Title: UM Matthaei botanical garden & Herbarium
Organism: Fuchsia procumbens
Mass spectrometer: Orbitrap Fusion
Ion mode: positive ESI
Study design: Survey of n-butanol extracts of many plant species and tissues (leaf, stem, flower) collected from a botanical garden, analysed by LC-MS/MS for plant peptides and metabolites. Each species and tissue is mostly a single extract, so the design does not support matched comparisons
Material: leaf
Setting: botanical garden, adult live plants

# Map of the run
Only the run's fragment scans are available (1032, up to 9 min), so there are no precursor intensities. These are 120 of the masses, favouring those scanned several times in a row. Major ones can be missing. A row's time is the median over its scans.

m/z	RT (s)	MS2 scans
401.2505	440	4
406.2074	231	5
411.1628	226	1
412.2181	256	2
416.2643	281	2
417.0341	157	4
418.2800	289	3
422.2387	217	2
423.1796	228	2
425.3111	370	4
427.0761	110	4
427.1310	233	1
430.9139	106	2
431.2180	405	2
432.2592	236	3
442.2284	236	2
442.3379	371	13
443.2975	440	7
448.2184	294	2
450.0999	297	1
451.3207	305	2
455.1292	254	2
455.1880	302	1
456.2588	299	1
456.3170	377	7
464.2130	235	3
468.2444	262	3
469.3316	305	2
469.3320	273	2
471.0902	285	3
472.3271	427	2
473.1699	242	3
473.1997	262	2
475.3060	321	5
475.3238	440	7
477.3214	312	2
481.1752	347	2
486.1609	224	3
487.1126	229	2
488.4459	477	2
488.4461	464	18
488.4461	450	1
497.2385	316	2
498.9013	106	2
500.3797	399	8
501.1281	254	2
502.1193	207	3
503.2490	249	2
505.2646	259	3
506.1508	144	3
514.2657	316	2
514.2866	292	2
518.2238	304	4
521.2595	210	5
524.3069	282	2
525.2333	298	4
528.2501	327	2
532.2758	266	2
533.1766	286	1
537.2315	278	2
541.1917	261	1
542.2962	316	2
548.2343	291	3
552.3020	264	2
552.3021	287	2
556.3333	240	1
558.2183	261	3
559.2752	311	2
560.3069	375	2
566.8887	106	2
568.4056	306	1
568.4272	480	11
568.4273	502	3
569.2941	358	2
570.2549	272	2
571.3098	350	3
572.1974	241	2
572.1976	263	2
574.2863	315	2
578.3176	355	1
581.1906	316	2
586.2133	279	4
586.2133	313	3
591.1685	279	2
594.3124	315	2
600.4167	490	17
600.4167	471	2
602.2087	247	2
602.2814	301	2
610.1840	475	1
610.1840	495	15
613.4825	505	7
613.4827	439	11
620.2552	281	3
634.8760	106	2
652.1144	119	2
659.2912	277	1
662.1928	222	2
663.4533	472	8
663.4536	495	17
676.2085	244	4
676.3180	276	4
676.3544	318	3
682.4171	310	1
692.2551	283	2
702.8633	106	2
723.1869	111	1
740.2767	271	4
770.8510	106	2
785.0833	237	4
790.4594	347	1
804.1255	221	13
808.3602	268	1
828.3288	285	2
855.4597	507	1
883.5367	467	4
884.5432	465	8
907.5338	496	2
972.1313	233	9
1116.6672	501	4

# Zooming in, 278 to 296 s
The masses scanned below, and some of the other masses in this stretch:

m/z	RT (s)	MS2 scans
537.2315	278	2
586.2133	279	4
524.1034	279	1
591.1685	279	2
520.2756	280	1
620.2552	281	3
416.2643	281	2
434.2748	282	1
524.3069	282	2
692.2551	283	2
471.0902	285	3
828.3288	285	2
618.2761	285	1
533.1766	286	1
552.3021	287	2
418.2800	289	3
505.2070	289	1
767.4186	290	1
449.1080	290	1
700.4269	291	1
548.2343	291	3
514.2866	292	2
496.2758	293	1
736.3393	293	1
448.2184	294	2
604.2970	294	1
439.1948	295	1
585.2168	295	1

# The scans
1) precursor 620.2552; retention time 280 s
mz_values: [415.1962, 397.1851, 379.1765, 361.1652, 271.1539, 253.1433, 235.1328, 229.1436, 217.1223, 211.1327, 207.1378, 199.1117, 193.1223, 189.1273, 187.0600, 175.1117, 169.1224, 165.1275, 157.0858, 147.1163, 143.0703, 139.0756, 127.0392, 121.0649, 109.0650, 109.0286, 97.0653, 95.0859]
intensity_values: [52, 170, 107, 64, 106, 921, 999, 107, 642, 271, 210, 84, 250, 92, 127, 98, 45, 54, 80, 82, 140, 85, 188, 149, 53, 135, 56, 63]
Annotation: Best formula C27H38O15 as [M+NH4]+; not identified further.
Annotated peaks:
- 95.0859 C7H11+
- 97.0653 C6H9O+
- 109.0286 C6H5O2+
- 109.0650 C7H9O+
- 121.0649 C8H9O+
- 127.0392 C6H7O3+
- 139.0756 C8H11O2+
- 143.0703 C7H11O3+
- 147.1163 C11H15+
- 157.0858 C8H13O3+
- 165.1275 C11H17O+
- 169.1224 C10H17O2+
- 175.1117 C12H15O+
- 187.0600 C8H11O5+
- 189.1273 C13H17O+
- 193.1223 C12H17O2+
- 199.1117 C14H15O+
- 207.1378 C13H19O2+
- 211.1327 C12H19O3+
- 217.1223 C14H17O2+
- 229.1436 C12H21O4+
- 235.1328 C14H19O3+
- 253.1433 C14H21O4+
- 271.1539 C14H23O5+
- 361.1652 C20H25O6+
- 379.1765 C20H27O7+
- 397.1851 C20H29O8+
- 415.1962 C20H31O9+

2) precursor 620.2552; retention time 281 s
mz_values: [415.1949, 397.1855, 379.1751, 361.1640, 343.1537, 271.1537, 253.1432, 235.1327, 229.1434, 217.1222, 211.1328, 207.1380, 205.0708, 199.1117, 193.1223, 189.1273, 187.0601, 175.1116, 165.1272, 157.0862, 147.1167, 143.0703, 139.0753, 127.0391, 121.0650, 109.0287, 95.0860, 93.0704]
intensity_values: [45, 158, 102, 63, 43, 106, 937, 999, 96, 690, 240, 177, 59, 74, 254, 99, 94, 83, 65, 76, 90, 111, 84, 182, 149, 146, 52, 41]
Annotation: Formula only (level 4): C27H38O15, [M+NH4]+.
Annotated peaks:
- 93.0704 C7H9+
- 95.0860 C7H11+
- 109.0287 C6H5O2+
- 121.0650 C8H9O+
- 127.0391 C6H7O3+
- 139.0753 C8H11O2+
- 143.0703 C7H11O3+
- 147.1167 C11H15+
- 157.0862 C8H13O3+
- 165.1272 C11H17O+
- 175.1116 C12H15O+
- 187.0601 C8H11O5+
- 189.1273 C13H17O+
- 193.1223 C12H17O2+
- 199.1117 C14H15O+
- 205.0708 C8H13O6+
- 207.1380 C13H19O2+
- 211.1328 C12H19O3+
- 217.1222 C14H17O2+
- 229.1434 C12H21O4+
- 235.1327 C14H19O3+
- 253.1432 C14H21O4+
- 271.1537 C14H23O5+
- 361.1640 C20H25O6+
- 379.1751 C20H27O7+
- 397.1855 C20H29O8+

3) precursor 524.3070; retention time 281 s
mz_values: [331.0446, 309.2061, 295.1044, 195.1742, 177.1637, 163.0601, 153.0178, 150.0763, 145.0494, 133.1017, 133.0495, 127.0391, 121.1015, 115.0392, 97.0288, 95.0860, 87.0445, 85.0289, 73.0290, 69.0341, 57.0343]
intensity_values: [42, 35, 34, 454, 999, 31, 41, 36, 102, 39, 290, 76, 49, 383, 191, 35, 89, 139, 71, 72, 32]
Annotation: C24H42O11, [M+NH4]+, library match (level 2). SMILES O(CC1OC(OC2CC(C)C(C=CC(C)O)C(C)(C)C2)C(O)C(O)C1O)C1OCC(O)(CO)C1O Isomers are not excluded. (Lipids and lipid-like molecules > Prenol lipids).
Annotated peaks:
- 85.0289 C4H5O2+
- 87.0445 C4H7O2+
- 97.0288 C5H5O2+
- 115.0392 C5H7O3+
- 121.1015 C9H13+
- 127.0391 C6H7O3+
- 133.0495 C5H9O4+
- 145.0494 C6H9O4+
- 150.0763 C5H12NO4+
- 163.0601 C6H11O5+
- 177.1637 C13H21+
- 195.1742 C13H23O+

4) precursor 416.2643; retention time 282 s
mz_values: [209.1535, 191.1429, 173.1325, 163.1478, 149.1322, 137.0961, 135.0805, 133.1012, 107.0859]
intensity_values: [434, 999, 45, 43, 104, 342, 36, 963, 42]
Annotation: C21H38NO7+; most likely C21H34O7 as [M+NH4]+. No structure assigned.
Annotated peaks:
- 107.0859 C8H11+
- 133.1012 C10H13+
- 137.0961 C9H13O+
- 149.1322 C11H17+
- 163.1478 C12H19+
- 173.1325 C13H17+
- 191.1429 C13H19O+
- 209.1535 C13H21O2+

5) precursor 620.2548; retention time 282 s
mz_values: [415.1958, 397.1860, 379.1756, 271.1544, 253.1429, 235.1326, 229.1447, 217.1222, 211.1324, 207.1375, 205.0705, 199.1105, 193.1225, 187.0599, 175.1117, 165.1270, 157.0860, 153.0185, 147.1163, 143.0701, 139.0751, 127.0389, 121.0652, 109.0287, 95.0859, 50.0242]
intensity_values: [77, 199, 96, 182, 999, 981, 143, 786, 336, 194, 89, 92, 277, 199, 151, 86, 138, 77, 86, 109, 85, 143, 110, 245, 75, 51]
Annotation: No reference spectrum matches. No formula scored well. Fragments with one fitting formula: 157.0860 C8H13O3+, 143.0701 C7H11O3+, 127.0389 C6H7O3+, 121.0652 C8H9O+, 109.0287 C6H5O2+, 95.0859 C7H11+.

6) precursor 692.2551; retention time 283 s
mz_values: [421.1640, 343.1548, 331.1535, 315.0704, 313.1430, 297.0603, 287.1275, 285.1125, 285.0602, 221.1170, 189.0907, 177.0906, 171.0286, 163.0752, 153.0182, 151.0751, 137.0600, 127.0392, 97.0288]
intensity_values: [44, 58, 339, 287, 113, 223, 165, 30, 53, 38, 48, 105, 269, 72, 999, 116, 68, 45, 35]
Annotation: C33H42NO15+; most likely C33H38O15 as [M+NH4]+. No structure assigned. Class: 2-arylbenzofuran flavonoids.
Annotated peaks:
- 127.0392 C6H7O3+
- 137.0600 C8H9O2+
- 151.0751 C9H11O2+
- 153.0182 C7H5O4+
- 163.0752 C10H11O2+
- 171.0286 C7H7O5+
- 177.0906 C11H13O2+
- 189.0907 C12H13O2+
- 285.0602 C12H13O8+
- 287.1275 C17H19O4+
- 297.0603 C13H13O8+
- 313.1430 C19H21O4+
- 315.0704 C13H15O9+
- 331.1535 C19H23O5+
- 343.1548 C20H23O5+
- 421.1640 C25H25O6+

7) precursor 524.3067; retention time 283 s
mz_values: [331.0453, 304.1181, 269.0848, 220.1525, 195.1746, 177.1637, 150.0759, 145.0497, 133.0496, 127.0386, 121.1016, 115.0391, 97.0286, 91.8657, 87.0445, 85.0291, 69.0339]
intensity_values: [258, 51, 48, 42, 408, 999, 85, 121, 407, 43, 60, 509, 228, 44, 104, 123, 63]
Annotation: Level 2: C24H42O11 | [M+NH4]+ | CC(O)C=CC1C(C)CC(OC2OC(COC3OCC(O)(CO)C3O)C(O)C(O)C2O)CC1(C)C No standard was run, so an isomer is possible. Compound class: Prenol lipids.
Annotated peaks:
- 85.0291 C4H5O2+
- 87.0445 C4H7O2+
- 97.0286 C5H5O2+
- 115.0391 C5H7O3+
- 121.1016 C9H13+
- 127.0386 C6H7O3+
- 133.0496 C5H9O4+
- 145.0497 C6H9O4+
- 150.0759 C5H12NO4+
- 177.1637 C13H21+
- 195.1746 C13H23O+

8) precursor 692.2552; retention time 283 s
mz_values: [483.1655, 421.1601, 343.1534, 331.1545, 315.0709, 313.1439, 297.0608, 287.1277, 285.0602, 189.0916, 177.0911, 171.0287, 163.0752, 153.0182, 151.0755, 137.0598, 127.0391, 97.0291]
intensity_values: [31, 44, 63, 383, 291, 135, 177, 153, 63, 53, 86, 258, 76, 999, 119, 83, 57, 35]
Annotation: C33H42NO15+; most likely C33H38O15 as [M+NH4]+. No structure assigned. Class: 2-arylbenzofuran flavonoids.
Annotated peaks:
- 127.0391 C6H7O3+
- 137.0598 C8H9O2+
- 151.0755 C9H11O2+
- 153.0182 C7H5O4+
- 163.0752 C10H11O2+
- 171.0287 C7H7O5+
- 177.0911 C11H13O2+
- 189.0916 C12H13O2+
- 285.0602 C12H13O8+
- 287.1277 C17H19O4+
- 297.0608 C13H13O8+
- 313.1439 C19H21O4+
- 315.0709 C13H15O9+
- 331.1545 C19H23O5+
- 343.1534 C20H23O5+

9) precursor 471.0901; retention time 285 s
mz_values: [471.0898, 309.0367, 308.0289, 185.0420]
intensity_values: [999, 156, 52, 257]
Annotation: Likely Kaempferol-3-O-glucoside, O=c1c(OC2OC(CO)C(O)C(O)C2O)c(-c2ccc(O)cc2)oc2cc(O)cc(O)c12 or a close isomer (C21H20O11, [M+Na]+). Class: Flavonoids.
Annotated peaks:
- 185.0420 C6H10NaO5+
- 308.0289 C15H9NaO6+•
- 309.0367 C15H10NaO6+
- 471.0898 precursor

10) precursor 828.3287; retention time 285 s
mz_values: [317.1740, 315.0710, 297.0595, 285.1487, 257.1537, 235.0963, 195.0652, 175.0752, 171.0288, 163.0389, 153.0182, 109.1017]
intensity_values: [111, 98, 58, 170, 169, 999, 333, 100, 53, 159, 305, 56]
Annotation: Tentative composition C38H54NO19+.
Annotated peaks:
- 109.1017 C8H13+
- 153.0182 C7H5O4+
- 163.0389 C9H7O3+
- 171.0288 C7H7O5+
- 175.0752 C11H11O2+
- 195.0652 C10H11O4+
- 235.0963 C13H15O4+
- 257.1537 C17H21O2+
- 285.1487 C18H21O3+
- 315.0710 C13H15O9+

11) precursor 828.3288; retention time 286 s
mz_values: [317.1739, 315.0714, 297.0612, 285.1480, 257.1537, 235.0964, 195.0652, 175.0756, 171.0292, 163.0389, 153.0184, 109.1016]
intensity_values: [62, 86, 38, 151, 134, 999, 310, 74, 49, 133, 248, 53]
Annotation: Tentative composition C38H54NO19+.
Annotated peaks:
- 109.1016 C8H13+
- 153.0184 C7H5O4+
- 163.0389 C9H7O3+
- 171.0292 C7H7O5+
- 175.0756 C11H11O2+
- 195.0652 C10H11O4+
- 235.0964 C13H15O4+
- 257.1537 C17H21O2+
- 285.1480 C18H21O3+
- 315.0714 C13H15O9+

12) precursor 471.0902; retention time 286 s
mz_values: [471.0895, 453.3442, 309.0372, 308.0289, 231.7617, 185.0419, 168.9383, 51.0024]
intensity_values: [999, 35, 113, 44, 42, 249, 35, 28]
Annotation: [M+Na]+ of C21H20O11; a weak lead is Kaempferol-3-O-glucoside, O=c1c(OC2OC(CO)C(O)C(O)C2O)c(-c2ccc(O)cc2)oc2cc(O)cc(O)c12 or something close to it. Class: Flavonoids.
Annotated peaks:
- 185.0419 C6H10NaO5+
- 308.0289 C15H9NaO6+•
- 309.0372 C15H10NaO6+
- 471.0895 precursor

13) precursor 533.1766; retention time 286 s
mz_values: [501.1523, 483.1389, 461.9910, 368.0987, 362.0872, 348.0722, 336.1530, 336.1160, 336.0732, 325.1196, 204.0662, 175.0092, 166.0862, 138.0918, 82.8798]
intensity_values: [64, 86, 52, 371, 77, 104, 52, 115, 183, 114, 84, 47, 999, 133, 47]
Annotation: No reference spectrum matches. Candidate ion formulas, none certain: C17H33N4O13S+ 0.17. Fragments with one fitting formula: 138.0918 C8H12NO+.

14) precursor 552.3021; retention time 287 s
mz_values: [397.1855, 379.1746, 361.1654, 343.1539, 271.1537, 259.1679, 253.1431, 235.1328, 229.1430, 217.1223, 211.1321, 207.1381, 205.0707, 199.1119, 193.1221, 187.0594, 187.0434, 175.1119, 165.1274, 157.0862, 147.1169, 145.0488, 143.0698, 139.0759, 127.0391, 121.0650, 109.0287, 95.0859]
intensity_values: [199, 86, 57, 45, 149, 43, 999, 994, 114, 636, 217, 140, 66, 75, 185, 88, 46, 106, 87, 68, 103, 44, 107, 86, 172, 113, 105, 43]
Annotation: C25H46NO12+; most likely C25H42O12 as [M+NH4]+. No structure assigned.
Annotated peaks:
- 95.0859 C7H11+
- 109.0287 C6H5O2+
- 121.0650 C8H9O+
- 127.0391 C6H7O3+
- 139.0759 C8H11O2+
- 143.0698 C7H11O3+
- 145.0488 C6H9O4+
- 147.1169 C11H15+
- 157.0862 C8H13O3+
- 165.1274 C11H17O+
- 175.1119 C12H15O+
- 187.0594 C8H11O5+
- 193.1221 C12H17O2+
- 199.1119 C14H15O+
- 205.0707 C8H13O6+
- 207.1381 C13H19O2+
- 211.1321 C12H19O3+
- 217.1223 C14H17O2+
- 229.1430 C12H21O4+
- 235.1328 C14H19O3+
- 253.1431 C14H21O4+
- 271.1537 C14H23O5+

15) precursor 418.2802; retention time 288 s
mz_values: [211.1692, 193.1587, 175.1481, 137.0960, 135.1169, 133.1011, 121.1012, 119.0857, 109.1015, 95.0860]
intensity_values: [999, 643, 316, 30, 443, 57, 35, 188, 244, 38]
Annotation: C21H40NO7+; most likely C21H36O7 as [M+NH4]+. No structure assigned.
Annotated peaks:
- 109.1015 C8H13+
- 119.0857 C9H11+
- 133.1011 C10H13+
- 135.1169 C10H15+
- 175.1481 C13H19+
- 193.1587 C13H21O+
- 211.1692 C13H23O2+

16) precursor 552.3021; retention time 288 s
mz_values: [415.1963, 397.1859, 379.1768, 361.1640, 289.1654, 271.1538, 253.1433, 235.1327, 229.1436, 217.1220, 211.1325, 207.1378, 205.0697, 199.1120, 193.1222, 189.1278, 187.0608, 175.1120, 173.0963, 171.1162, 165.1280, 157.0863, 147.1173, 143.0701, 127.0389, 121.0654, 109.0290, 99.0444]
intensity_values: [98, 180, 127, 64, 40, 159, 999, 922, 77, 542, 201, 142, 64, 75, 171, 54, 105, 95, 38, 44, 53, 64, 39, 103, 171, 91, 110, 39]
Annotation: C25H46NO12+; most likely C25H42O12 as [M+NH4]+. No structure assigned.
Annotated peaks:
- 109.0290 C6H5O2+
- 121.0654 C8H9O+
- 127.0389 C6H7O3+
- 143.0701 C7H11O3+
- 157.0863 C8H13O3+
- 165.1280 C11H17O+
- 171.1162 C13H15+
- 175.1120 C12H15O+
- 187.0608 C8H11O5+
- 189.1278 C13H17O+
- 193.1222 C12H17O2+
- 199.1120 C14H15O+
- 207.1378 C13H19O2+
- 211.1325 C12H19O3+
- 217.1220 C14H17O2+
- 229.1436 C12H21O4+
- 235.1327 C14H19O3+
- 253.1433 C14H21O4+
- 271.1538 C14H23O5+

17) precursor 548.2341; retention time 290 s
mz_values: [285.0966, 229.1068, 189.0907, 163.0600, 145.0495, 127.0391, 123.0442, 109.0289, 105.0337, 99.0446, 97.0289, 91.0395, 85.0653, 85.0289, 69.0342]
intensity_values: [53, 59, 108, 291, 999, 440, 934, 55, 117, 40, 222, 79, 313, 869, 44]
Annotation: C24H38NO13+; most likely C24H34O13 as [M+NH4]+. No structure assigned. Class: Fatty Acyls.
Annotated peaks:
- 69.0342 C4H5O+
- 85.0289 C4H5O2+
- 85.0653 C5H9O+
- 91.0395 C3H7O3+
- 97.0289 C5H5O2+
- 105.0337 C7H5O+
- 109.0289 C6H5O2+
- 123.0442 C7H7O2+
- 127.0391 C6H7O3+
- 145.0495 C6H9O4+
- 163.0600 C6H11O5+
- 189.0907 C12H13O2+
- 229.1068 C11H17O5+
- 285.0966 C13H17O7+

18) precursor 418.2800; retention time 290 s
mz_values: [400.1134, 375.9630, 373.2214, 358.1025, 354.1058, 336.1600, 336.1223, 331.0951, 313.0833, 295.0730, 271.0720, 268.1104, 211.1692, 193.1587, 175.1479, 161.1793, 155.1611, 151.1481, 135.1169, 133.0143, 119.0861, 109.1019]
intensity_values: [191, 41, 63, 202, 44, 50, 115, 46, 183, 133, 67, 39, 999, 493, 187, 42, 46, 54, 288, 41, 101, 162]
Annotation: C21H40NO7+; most likely C21H36O7 as [M+NH4]+. No structure assigned.
Annotated peaks:
- 109.1019 C8H13+
- 119.0861 C9H11+
- 135.1169 C10H15+
- 151.1481 C11H19+
- 175.1479 C13H19+
- 193.1587 C13H21O+
- 211.1692 C13H23O2+
- 373.2214 C19H33O7+ loss of C2H7N

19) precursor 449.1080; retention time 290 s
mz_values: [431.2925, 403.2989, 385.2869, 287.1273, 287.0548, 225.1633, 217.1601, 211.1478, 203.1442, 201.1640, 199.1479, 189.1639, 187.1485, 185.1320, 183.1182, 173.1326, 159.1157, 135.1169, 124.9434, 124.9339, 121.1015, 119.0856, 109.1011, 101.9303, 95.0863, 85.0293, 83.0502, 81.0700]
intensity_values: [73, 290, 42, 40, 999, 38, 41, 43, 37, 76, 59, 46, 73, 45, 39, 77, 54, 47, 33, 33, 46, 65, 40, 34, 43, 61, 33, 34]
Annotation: Ion formula C21H21O11+; adduct and structure open.
Annotated peaks:
- 85.0293 C4H5O2+
- 95.0863 C7H11+
- 109.1011 C8H13+
- 119.0856 C9H11+
- 121.1015 C9H13+
- 135.1169 C10H15+
- 173.1326 C13H17+
- 185.1320 C14H17+
- 287.0548 C15H11O6+

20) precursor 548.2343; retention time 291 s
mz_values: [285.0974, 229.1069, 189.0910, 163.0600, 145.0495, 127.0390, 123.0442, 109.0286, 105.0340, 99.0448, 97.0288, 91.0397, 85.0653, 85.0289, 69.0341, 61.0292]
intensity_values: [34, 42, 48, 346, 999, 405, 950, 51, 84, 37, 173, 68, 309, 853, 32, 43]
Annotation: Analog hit: Glucopyranoside, 2-hydroxy-4-(2-propen-1-yl)phenyl 6-O-beta-D-glucopyranosyl- | CC=Cc1ccc(OC2OC(COC3OC(CO)C(O)C(O)C3O)C(O)C(O)C2O)c(O)c1 | [M+NH4]+ | delta +56.0262 | +C3H4O. Formula C24H34O13, [M+NH4]+. The link is tentative.
Annotated peaks:
- 85.0289 C4H5O2+
- 91.0397 C3H7O3+
- 97.0288 C5H5O2+
- 99.0448 C5H7O2+
- 109.0286 C6H5O2+
- 123.0442 C7H7O2+
- 127.0390 C6H7O3+
- 145.0495 C6H9O4+
- 163.0600 C6H11O5+
- 189.0910 C12H13O2+

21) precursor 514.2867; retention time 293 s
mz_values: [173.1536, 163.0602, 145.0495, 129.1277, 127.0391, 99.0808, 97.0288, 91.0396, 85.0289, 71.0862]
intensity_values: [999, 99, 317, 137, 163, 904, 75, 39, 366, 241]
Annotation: C22H44NO12+; most likely C22H40O12 as [M+NH4]+. No structure assigned. Class: Fatty Acyls.
Annotated peaks:
- 71.0862 C5H11+
- 85.0289 C4H5O2+
- 97.0288 C5H5O2+
- 99.0808 C6H11O+
- 127.0391 C6H7O3+
- 129.1277 C8H17O+
- 145.0495 C6H9O4+
- 163.0602 C6H11O5+
- 173.1536 C10H21O2+

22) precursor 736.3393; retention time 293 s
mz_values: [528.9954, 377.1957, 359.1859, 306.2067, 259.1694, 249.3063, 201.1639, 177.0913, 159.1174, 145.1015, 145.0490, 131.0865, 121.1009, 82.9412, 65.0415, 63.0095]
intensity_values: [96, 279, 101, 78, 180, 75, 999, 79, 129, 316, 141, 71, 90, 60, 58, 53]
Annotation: Tentative composition C33H54NO17+.
Annotated peaks:
- 121.1009 C9H13+
- 131.0865 C10H11+
- 145.0490 C6H9O4+
- 145.1015 C11H13+
- 159.1174 C12H15+
- 177.0913 C11H13O2+
- 201.1639 C15H21+
- 259.1694 C17H23O2+
- 306.2067 C18H28NO3+
- 359.1859 C21H27O5+
- 377.1957 C21H29O6+

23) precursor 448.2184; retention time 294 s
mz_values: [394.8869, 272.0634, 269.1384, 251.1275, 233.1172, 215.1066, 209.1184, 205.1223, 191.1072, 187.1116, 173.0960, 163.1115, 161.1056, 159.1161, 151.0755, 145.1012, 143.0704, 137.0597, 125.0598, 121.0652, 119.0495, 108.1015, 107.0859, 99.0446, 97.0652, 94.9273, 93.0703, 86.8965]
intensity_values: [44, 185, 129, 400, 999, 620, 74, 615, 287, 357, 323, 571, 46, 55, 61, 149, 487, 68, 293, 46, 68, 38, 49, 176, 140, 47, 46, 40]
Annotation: C20H34NO10+; most likely C20H30O10 as [M+NH4]+. No structure assigned.
Annotated peaks:
- 93.0703 C7H9+
- 97.0652 C6H9O+
- 99.0446 C5H7O2+
- 107.0859 C8H11+
- 119.0495 C8H7O+
- 121.0652 C8H9O+
- 125.0598 C7H9O2+
- 137.0597 C8H9O2+
- 143.0704 C7H11O3+
- 145.1012 C11H13+
- 151.0755 C9H11O2+
- 159.1161 C12H15+
- 163.1115 C11H15O+
- 173.0960 C12H13O+
- 187.1116 C13H15O+
- 191.1072 C12H15O2+
- 205.1223 C13H17O2+
- 209.1184 C12H17O3+
- 215.1066 C14H15O2+
- 233.1172 C14H17O3+
- 251.1275 C14H19O4+
- 269.1384 C14H21O5+
Candidates for C20H30O10 [M+NH4]+, with the chance of each:
- 0.41 CC(C=CC(=O)O)=CC=CCC(OC1OC(CO)C(O)C(O)C1O)C(C)CC(=O)O
- 0.59 not listed

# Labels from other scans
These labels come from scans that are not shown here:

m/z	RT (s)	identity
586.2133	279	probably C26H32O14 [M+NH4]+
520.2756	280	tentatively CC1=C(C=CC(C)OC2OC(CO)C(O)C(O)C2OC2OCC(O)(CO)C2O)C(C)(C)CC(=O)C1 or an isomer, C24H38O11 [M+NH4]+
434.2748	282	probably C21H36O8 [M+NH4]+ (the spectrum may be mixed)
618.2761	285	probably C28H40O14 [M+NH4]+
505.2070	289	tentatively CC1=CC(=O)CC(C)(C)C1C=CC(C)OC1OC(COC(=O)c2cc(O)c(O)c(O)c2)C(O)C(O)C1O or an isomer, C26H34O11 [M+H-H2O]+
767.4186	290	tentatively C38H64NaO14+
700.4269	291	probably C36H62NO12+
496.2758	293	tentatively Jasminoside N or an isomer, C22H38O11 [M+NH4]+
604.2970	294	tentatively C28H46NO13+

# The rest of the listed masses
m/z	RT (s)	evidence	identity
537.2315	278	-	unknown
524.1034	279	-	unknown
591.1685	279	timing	probably [M+Na]+ of the molecule that gives 586.2133 (C26H32O14)
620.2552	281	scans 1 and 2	probably C27H38O15 [M+NH4]+
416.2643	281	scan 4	probably C21H34O7 [M+NH4]+
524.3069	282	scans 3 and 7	putatively CC(O)C=CC1C(C)CC(OC2OC(COC3OCC(O)(CO)C3O)C(O)C(O)C2O)CC1(C)C or an isomer, C24H42O11 [M+NH4]+
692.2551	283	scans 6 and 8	probably C33H38O15 [M+NH4]+
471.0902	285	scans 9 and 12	likely Kaempferol-3-O-glucoside or an isomer, C21H20O11 [M+Na]+
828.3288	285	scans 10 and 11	tentatively C38H54NO19+
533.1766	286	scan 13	unknown
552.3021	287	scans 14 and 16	probably C25H42O12 [M+NH4]+
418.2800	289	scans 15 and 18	probably C21H36O7 [M+NH4]+
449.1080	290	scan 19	C21H21O11+
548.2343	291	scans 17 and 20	probably C24H34O13 [M+NH4]+
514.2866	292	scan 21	probably C22H40O12 [M+NH4]+
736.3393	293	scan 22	tentatively C33H54NO17+
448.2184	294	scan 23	probably C20H30O10 [M+NH4]+
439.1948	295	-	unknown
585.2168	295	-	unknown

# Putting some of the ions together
- At 279 s, 2 masses probably come from one molecule, C26H32O14: 586.2133 [M+NH4]+ and 591.1685 [M+Na]+.